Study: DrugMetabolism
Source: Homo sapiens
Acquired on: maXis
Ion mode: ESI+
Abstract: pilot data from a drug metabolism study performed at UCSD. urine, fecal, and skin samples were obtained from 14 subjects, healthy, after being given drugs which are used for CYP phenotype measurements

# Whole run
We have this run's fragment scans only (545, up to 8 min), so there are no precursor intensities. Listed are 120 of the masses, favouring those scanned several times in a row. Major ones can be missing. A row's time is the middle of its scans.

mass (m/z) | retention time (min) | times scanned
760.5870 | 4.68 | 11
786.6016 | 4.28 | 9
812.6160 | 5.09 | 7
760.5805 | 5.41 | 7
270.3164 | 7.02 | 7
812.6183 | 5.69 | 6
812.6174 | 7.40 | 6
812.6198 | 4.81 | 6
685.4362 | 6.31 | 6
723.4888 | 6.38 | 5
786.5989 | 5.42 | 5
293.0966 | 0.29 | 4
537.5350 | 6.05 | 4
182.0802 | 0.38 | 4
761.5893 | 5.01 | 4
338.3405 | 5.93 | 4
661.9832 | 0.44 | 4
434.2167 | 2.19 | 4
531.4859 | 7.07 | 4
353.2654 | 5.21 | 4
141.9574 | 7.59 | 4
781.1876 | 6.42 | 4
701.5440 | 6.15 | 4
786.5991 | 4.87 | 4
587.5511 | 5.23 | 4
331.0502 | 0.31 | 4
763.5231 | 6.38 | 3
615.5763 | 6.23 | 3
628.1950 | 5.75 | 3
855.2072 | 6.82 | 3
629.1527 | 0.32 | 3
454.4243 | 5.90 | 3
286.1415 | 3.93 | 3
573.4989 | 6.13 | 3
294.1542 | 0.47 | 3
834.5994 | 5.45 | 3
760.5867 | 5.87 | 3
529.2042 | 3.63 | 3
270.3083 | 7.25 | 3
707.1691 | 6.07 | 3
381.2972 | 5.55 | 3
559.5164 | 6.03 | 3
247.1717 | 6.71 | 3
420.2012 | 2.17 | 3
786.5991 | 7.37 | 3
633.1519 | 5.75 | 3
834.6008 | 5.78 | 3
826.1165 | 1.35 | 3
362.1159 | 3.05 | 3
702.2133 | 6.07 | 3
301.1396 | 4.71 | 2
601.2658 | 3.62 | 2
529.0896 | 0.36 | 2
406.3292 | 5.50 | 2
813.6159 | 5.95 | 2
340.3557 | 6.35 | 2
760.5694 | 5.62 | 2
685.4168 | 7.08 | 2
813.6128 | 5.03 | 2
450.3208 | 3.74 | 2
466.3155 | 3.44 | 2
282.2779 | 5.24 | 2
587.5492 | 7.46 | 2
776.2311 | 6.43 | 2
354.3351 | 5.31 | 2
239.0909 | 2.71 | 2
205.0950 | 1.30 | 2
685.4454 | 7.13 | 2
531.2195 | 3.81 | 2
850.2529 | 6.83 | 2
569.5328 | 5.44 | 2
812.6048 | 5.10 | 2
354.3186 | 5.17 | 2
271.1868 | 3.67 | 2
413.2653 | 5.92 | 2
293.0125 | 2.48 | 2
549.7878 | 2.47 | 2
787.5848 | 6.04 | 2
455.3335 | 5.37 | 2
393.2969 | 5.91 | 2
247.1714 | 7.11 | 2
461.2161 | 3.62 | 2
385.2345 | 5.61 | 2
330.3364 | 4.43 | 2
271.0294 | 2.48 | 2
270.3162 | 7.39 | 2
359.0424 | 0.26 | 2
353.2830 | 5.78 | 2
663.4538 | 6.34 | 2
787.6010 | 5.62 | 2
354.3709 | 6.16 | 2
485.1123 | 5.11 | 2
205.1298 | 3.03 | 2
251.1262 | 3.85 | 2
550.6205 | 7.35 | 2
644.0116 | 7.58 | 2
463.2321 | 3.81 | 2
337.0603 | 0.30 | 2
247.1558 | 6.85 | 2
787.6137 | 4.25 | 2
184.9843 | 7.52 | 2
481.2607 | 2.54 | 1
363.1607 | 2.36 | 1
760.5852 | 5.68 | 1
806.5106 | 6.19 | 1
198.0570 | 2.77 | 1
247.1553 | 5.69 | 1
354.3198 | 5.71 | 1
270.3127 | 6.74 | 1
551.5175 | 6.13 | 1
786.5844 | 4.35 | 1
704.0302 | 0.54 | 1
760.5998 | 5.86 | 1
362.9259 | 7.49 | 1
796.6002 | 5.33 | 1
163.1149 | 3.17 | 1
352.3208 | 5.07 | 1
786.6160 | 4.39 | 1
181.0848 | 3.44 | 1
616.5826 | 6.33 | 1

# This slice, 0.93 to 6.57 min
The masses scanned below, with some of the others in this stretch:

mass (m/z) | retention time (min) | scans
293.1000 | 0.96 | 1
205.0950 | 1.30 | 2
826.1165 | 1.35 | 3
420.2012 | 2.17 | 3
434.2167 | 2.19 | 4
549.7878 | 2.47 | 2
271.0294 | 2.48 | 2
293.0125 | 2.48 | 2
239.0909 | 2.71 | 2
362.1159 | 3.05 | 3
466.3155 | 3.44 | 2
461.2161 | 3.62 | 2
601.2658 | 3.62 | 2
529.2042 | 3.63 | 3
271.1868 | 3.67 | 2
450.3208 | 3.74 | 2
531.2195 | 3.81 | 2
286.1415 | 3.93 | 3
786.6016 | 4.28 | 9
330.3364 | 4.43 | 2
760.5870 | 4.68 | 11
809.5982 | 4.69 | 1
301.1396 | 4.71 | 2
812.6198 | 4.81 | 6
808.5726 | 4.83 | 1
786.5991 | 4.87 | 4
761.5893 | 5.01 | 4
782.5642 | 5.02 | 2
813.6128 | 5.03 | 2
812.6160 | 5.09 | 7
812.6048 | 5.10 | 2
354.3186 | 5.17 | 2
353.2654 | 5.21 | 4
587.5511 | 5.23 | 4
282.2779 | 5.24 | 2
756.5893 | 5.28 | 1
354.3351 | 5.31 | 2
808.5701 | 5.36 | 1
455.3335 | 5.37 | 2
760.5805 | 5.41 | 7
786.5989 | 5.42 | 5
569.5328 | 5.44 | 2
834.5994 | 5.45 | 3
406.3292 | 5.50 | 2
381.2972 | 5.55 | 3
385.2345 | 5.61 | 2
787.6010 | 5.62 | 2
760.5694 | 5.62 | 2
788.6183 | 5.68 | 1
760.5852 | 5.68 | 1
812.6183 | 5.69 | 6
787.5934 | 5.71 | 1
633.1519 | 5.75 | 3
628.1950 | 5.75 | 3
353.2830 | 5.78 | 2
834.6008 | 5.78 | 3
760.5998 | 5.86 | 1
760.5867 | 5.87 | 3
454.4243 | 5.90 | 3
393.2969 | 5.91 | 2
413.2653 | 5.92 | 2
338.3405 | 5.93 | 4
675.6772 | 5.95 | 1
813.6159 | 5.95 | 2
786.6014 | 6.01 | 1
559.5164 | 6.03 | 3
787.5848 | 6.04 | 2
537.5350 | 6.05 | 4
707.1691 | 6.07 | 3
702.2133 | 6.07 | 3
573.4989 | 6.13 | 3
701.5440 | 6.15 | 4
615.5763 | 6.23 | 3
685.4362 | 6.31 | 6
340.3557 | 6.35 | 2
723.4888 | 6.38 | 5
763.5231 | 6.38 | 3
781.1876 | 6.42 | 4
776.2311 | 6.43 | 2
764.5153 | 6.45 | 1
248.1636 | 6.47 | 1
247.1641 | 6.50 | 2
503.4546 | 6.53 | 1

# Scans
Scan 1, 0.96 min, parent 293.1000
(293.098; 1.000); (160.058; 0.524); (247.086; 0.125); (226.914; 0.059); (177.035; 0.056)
[M+H]+ of C10H16N2O8; best candidate, uncertain: EDTA, O=C(O)CN(CCN(CC(=O)O)CC(=O)O)CC(=O)O.
Fragment ions:
160.058: C6H10NO4+
293.098: C10H17N2O8+ precursor
Structure candidates for C10H16N2O8 [M+H]+, most likely first:
EDTA, O=C(O)CN(CCN(CC(=O)O)CC(=O)O)CC(=O)O, p=0.63
other, p=0.37

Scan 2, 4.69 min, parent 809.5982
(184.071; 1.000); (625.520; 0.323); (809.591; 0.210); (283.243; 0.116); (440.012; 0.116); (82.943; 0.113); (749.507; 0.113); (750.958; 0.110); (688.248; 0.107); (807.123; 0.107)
Likely the lipid PC 34:1;O2 (C42H82NO10P, [M+NH4]+).
Fragment ions:
184.071: C5H15NO4P+
283.243: C21H31+
809.591: C42H86N2O10P+ precursor

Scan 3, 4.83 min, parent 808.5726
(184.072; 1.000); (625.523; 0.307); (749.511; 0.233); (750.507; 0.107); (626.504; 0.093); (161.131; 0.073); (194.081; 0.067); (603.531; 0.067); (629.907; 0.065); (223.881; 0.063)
Ion formula C44H84NNaO8P+; adduct and structure open. Likely class: Glycerophospholipids. Another ion of the same compound would help confirm this.
Fragment ions:
194.081: C10H12NO3+
749.511: C41H75NaO8P+
750.507: C40H74NNaO8P+

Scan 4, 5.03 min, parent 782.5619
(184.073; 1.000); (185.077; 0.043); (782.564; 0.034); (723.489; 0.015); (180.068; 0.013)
Likely formula C44H80NO8P ([M+H]+, ion C44H81NO8P+). Likely class: Glycerophospholipids.
Fragment ions:
184.073: C5H15NO4P+
782.564: C44H81NO8P+ precursor

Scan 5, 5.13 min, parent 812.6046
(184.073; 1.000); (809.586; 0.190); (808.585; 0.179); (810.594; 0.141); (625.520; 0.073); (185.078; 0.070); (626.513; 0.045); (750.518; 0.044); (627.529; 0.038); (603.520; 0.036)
Likely formula C46H86NO8P ([M+H]+, ion C46H87NO8P+). Likely class: Glycerophospholipids.
Fragment ions:
184.073: C5H15NO4P+
625.520: C34H74O7P+
626.513: C33H73NO7P+

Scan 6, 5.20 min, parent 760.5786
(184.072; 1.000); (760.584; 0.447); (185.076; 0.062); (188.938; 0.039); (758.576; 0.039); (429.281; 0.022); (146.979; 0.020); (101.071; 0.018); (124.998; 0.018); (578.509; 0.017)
Likely formula C42H82NO8P ([M+H]+, ion C42H83NO8P+). Likely class: Glycerophospholipids.
Fragment ions:
184.072: C5H15NO4P+
760.584: C42H83NO8P+ precursor

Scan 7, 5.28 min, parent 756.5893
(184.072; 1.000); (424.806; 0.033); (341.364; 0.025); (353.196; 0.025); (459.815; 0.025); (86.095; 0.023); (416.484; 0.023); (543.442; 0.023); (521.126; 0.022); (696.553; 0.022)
Best ion formula, uncertain: C43H83NO7P+. Likely class: Glycerophospholipids.
Fragment ions:
184.072: C5H15NO4P+

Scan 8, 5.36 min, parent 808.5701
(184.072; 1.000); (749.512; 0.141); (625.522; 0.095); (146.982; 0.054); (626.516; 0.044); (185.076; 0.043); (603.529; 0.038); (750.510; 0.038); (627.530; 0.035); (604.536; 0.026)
Best ion formula, uncertain: C42H83NO11P+. A better scan would help confirm this.
Fragment ions:
146.982: C4H4O4P+
184.072: C5H15NO4P+
625.522: C41H69O4+
Structure candidates, most likely first:
CCCCCCCCCCCCCCCC(=O)OCC(COP(=O)([O-])OCC[N+](C)(C)C)OC(=O)CCCCCCCC1OOC(CCCCCCCC)O1 as [M+H]+, p=0.24
CCCCCCCCCCCCCCCC(=O)OCC(COP(=O)(O)OCC[N+](C)(C)C)OC(=O)CCCCCCCC1OOOC1CCCCCCCC as [M]+, p=0.06
other, p=0.70

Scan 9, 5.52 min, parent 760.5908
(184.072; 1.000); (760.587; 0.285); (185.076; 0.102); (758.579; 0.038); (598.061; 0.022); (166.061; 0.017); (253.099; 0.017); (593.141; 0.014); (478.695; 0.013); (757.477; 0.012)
Likely formula C42H82NO8P ([M+H]+, ion C42H83NO8P+). Likely class: Glycerophospholipids.
Fragment ions:
184.072: C5H15NO4P+
760.587: C42H83NO8P+ precursor

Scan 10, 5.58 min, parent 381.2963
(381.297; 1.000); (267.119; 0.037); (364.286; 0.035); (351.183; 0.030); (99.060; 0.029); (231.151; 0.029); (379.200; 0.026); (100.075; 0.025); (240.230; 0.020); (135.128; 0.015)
Ion formula C21H42NaO4+; adduct and structure open. Another ion of the same compound would help confirm this.

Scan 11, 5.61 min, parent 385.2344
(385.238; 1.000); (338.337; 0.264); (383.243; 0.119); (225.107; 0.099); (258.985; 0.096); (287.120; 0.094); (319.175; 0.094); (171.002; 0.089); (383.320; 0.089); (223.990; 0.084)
Best ion formula, uncertain: C22H34NaO4+. Another ion of the same compound would help confirm this.

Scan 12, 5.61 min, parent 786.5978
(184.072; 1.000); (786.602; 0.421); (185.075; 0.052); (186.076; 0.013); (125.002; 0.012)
Ion formula C44H85NO8P+; adduct and structure open.
Fragment ions:
184.072: C5H15NO4P+
786.602: C44H85NO8P+ precursor

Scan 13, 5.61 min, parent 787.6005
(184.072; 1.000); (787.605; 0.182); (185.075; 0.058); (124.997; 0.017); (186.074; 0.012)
Best ion formula, uncertain: C43H84N2O8P+. A better scan would help confirm this.
Fragment ions:
184.072: C5H15NO4P+

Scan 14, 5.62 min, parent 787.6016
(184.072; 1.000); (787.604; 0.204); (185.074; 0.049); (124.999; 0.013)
Best ion formula, uncertain: C43H84N2O8P+. A better scan would help confirm this.
Fragment ions:
184.072: C5H15NO4P+

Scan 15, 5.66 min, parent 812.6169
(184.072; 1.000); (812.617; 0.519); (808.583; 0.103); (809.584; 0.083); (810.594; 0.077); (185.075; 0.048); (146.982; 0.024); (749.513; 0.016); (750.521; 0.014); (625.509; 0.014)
Likely formula C46H86NO8P ([M+H]+, ion C46H87NO8P+). Likely class: Glycerophospholipids. A better scan would help confirm this.
Fragment ions:
184.072: C5H15NO4P+
812.617: C46H87NO8P+ precursor

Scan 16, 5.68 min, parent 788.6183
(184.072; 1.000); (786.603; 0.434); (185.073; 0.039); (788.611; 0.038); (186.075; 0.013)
Likely formula C44H86NO8P ([M+H]+, ion C44H87NO8P+). Likely class: Glycerophospholipids.
Fragment ions:
184.072: C5H15NO4P+
788.611: C44H87NO8P+ precursor

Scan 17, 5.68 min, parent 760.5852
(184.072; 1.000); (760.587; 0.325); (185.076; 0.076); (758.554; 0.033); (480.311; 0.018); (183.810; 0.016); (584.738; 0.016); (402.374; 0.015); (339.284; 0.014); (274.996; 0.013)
[M+H]+ of PC 34:1, C42H82NO8P (rule-based lipid annotation). Sum composition; the individual chains are not resolved.
Fragment ions:
184.072: C5H15NO4P+
760.587: C42H83NO8P+ precursor

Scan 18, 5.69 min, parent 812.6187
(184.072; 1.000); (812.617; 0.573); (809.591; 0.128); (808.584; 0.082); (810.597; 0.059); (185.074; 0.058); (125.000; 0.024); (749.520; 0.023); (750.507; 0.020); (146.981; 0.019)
PC 38:3, C46H86NO8P, [M+H]+; phosphatidylcholine by its class-specific fragments. Sum composition; the individual chains are not resolved.
Fragment ions:
184.072: C5H15NO4P+
812.617: C46H87NO8P+ precursor

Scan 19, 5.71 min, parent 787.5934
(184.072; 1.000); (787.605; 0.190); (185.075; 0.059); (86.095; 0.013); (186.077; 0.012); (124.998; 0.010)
Best ion formula, uncertain: C43H84N2O8P+. A better scan would help confirm this.
Fragment ions:
184.072: C5H15NO4P+

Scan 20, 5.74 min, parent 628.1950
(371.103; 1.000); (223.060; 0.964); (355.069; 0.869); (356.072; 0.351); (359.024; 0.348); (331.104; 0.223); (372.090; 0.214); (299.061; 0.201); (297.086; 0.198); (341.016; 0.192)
Likely siloxane background ion. A better scan would help confirm this.

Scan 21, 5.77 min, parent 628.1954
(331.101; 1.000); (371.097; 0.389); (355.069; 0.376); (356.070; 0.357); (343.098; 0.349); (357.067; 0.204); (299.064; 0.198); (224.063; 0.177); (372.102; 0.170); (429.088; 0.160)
Likely siloxane background ion. A better scan would help confirm this.

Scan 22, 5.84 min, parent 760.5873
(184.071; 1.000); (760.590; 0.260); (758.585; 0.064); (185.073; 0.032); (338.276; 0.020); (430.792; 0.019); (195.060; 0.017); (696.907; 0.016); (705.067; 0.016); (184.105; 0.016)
phosphatidylcholine; PC 34:1; C42H82NO8P; [M+H]+.
Fragment ions:
184.071: C5H15NO4P+
760.590: C42H83NO8P+ precursor

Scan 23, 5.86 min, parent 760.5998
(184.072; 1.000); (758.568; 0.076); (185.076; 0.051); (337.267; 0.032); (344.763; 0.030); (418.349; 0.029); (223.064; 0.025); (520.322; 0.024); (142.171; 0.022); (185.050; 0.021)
Tentatively the lipid SM 36:3;O3 (C41H79N2O7P, [M+NH4]+). A better scan would help confirm this.

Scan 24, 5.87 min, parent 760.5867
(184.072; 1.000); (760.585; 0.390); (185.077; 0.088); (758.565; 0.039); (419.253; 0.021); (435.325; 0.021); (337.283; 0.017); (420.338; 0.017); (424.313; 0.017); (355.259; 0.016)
[M+H]+ of PC 34:1, C42H82NO8P (rule-based lipid annotation). Sum composition; the individual chains are not resolved.
Fragment ions:
184.072: C5H15NO4P+
760.585: C42H83NO8P+ precursor

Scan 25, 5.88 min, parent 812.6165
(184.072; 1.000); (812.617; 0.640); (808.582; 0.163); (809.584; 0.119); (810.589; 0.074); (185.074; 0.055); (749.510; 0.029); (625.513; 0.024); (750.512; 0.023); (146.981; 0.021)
Likely formula C46H86NO8P ([M+H]+, ion C46H87NO8P+).
Fragment ions:
184.072: C5H15NO4P+
812.617: C46H87NO8P+ precursor

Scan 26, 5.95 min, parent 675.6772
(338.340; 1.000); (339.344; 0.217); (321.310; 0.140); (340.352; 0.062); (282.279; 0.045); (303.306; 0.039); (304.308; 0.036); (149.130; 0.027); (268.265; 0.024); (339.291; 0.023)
Ion formula C44H87N2O2+; adduct and structure open.
Fragment ions:
282.279: C18H36NO+
321.310: C22H41O+
338.340: C22H44NO+

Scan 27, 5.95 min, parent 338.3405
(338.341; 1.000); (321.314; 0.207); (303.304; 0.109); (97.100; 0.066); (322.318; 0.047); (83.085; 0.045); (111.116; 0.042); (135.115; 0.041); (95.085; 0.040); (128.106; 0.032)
C22H43NO, seen as [M+H]+: FA 22:1 amide. Compound class: fatty acid amide.
Fragment ions:
83.085: C6H11+
95.085: C7H11+
97.100: C7H13+
111.116: C8H15+
128.106: C7H14NO+
135.115: C10H15+
303.304: C22H39+
321.314: C22H41O+
338.341: C22H44NO+ precursor

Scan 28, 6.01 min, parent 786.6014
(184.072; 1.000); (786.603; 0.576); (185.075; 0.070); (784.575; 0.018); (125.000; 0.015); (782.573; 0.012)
PC 36:2, C44H84NO8P, [M+H]+; phosphatidylcholine by its class-specific fragments. Only the total of carbons and double bonds is known.
Fragment ions:
184.072: C5H15NO4P+
786.603: C44H85NO8P+ precursor

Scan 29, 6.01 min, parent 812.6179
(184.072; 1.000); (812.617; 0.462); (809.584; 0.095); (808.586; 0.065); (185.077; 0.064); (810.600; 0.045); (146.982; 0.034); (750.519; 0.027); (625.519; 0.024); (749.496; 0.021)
Likely formula C46H86NO8P ([M+H]+, ion C46H87NO8P+). Likely class: Glycerophospholipids.
Fragment ions:
184.072: C5H15NO4P+
812.617: C46H87NO8P+ precursor

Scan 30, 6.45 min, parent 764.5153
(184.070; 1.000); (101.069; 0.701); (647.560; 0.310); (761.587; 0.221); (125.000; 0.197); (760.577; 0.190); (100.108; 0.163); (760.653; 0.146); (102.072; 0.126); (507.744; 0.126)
Best ion formula, uncertain: C43H75NO8P+.

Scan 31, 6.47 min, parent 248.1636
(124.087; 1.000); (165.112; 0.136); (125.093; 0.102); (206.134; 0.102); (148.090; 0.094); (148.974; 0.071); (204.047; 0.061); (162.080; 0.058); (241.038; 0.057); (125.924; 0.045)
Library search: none. Ranked ion formulas (unconfirmed): C15H22NO2+ 0.16.

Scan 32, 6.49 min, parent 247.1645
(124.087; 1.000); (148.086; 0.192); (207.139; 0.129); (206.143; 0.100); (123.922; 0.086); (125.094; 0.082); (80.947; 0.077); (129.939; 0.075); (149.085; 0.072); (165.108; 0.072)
Best ion formula, uncertain: C12H19N6+. A better scan would help confirm this.
Fragment ions:
124.087: C6H10N3+
148.086: C8H10N3+

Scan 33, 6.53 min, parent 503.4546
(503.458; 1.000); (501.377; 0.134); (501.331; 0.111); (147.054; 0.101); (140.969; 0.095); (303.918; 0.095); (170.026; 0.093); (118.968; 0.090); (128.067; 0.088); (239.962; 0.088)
Ion formula C30H60N2NaO2+; adduct and structure open. Another ion of the same compound would help confirm this.

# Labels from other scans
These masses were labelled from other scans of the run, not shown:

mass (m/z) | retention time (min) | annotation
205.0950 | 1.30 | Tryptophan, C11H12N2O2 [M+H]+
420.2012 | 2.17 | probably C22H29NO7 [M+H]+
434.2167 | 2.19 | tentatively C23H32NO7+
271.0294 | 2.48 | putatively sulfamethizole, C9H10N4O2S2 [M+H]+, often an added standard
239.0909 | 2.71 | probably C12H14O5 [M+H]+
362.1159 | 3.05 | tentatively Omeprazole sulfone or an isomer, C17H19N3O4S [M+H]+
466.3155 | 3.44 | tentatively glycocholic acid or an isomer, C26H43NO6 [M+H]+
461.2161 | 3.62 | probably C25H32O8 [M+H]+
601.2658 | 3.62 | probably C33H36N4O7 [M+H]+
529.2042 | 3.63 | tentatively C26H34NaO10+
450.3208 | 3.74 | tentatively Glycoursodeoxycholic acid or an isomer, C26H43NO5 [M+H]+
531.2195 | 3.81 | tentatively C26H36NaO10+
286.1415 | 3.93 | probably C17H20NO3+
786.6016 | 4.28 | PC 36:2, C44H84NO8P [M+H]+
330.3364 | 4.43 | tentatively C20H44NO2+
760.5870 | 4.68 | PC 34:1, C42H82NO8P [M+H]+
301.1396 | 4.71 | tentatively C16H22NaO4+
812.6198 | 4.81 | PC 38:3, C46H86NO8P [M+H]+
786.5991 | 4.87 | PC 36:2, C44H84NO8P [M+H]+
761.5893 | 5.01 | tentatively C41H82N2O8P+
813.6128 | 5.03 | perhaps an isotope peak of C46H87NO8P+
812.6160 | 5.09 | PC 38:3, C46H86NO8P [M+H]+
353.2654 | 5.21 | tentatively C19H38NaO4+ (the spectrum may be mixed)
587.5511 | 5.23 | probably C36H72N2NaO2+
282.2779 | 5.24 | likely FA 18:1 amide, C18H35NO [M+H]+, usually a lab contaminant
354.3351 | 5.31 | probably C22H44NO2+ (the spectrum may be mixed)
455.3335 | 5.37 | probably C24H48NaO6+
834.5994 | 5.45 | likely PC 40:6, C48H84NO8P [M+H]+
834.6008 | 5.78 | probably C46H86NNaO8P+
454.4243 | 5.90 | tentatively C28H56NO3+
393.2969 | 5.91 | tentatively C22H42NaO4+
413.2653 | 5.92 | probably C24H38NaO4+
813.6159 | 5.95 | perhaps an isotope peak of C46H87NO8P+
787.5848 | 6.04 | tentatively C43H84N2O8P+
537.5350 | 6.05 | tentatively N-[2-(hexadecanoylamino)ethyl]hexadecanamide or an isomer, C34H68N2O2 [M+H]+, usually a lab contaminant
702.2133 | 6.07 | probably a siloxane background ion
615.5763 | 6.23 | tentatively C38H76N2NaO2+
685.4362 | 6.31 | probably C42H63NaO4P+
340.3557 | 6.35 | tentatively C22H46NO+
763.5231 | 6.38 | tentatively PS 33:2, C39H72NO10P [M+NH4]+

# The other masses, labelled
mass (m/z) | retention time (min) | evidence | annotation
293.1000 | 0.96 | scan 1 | tentatively EDTA, C10H16N2O8 [M+H]+, usually a lab contaminant
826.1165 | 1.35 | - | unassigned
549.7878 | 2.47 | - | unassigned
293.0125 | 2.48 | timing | probably [M+Na]+ of the molecule that gives 271.0294 (putatively sulfamethizole), often an added standard
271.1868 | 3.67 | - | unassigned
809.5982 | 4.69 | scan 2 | likely PC 34:1;O2, C42H82NO10P [M+NH4]+
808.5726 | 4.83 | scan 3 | probably C44H84NNaO8P+
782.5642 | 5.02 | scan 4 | probably C44H80NO8P [M+H]+
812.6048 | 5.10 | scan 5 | probably C46H86NO8P [M+H]+
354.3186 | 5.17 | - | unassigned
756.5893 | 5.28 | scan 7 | tentatively C43H83NO7P+
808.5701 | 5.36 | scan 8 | tentatively C42H83NO11P+
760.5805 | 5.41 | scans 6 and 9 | probably C42H82NO8P [M+H]+
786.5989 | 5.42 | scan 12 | C44H85NO8P+
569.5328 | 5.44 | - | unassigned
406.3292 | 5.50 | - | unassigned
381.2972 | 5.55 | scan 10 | probably C21H42NaO4+
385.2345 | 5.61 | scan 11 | tentatively C22H34NaO4+
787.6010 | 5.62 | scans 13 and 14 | tentatively C43H84N2O8P+
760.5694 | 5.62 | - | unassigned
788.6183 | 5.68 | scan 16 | probably C44H86NO8P [M+H]+
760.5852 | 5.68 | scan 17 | PC 34:1, C42H82NO8P [M+H]+
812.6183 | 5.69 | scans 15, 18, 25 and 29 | PC 38:3, C46H86NO8P [M+H]+
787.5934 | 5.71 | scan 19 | tentatively C43H84N2O8P+
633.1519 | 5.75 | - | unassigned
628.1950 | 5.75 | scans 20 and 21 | probably a siloxane background ion
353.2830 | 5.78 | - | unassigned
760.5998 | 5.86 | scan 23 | tentatively SM 36:3;O3, C41H79N2O7P [M+NH4]+
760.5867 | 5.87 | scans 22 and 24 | PC 34:1, C42H82NO8P [M+H]+
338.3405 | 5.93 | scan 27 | putatively FA 22:1 amide, C22H43NO [M+H]+, usually a lab contaminant
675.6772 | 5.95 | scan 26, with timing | probably [2M+H]+ of the molecule that gives 338.3405 (putatively FA 22:1 amide), usually a lab contaminant
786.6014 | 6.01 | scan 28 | PC 36:2, C44H84NO8P [M+H]+
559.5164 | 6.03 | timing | probably [M+Na]+ of the molecule that gives 537.5350 (tentatively N-[2-(hexadecanoylamino)ethyl]hexadecanamide or an isomer), usually a lab contaminant
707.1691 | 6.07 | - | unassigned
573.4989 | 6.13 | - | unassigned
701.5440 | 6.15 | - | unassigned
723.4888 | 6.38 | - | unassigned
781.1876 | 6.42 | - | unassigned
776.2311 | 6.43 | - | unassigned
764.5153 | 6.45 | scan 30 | tentatively C43H75NO8P+
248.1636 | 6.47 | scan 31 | unassigned
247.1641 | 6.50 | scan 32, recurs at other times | tentatively C12H19N6+ (perhaps background, or a peak's tail)
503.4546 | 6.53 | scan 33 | probably C30H60N2NaO2+

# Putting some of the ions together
- At 2.48 min, 2 masses probably come from one molecule, putatively sulfamethizole (C9H10N4O2S2), often an added standard: 271.0294 [M+H]+ and 293.0125 [M+Na]+.
- At 5.93 min, 2 masses probably come from one molecule, putatively FA 22:1 amide (C22H43NO), usually a lab contaminant: 338.3405 [M+H]+ and 675.6772 [2M+H]+.
- At 6.05 min, 2 masses probably come from one molecule, tentatively N-[2-(hexadecanoylamino)ethyl]hexadecanamide or an isomer (C34H68N2O2), usually a lab contaminant: 537.5350 [M+H]+ and 559.5164 [M+Na]+.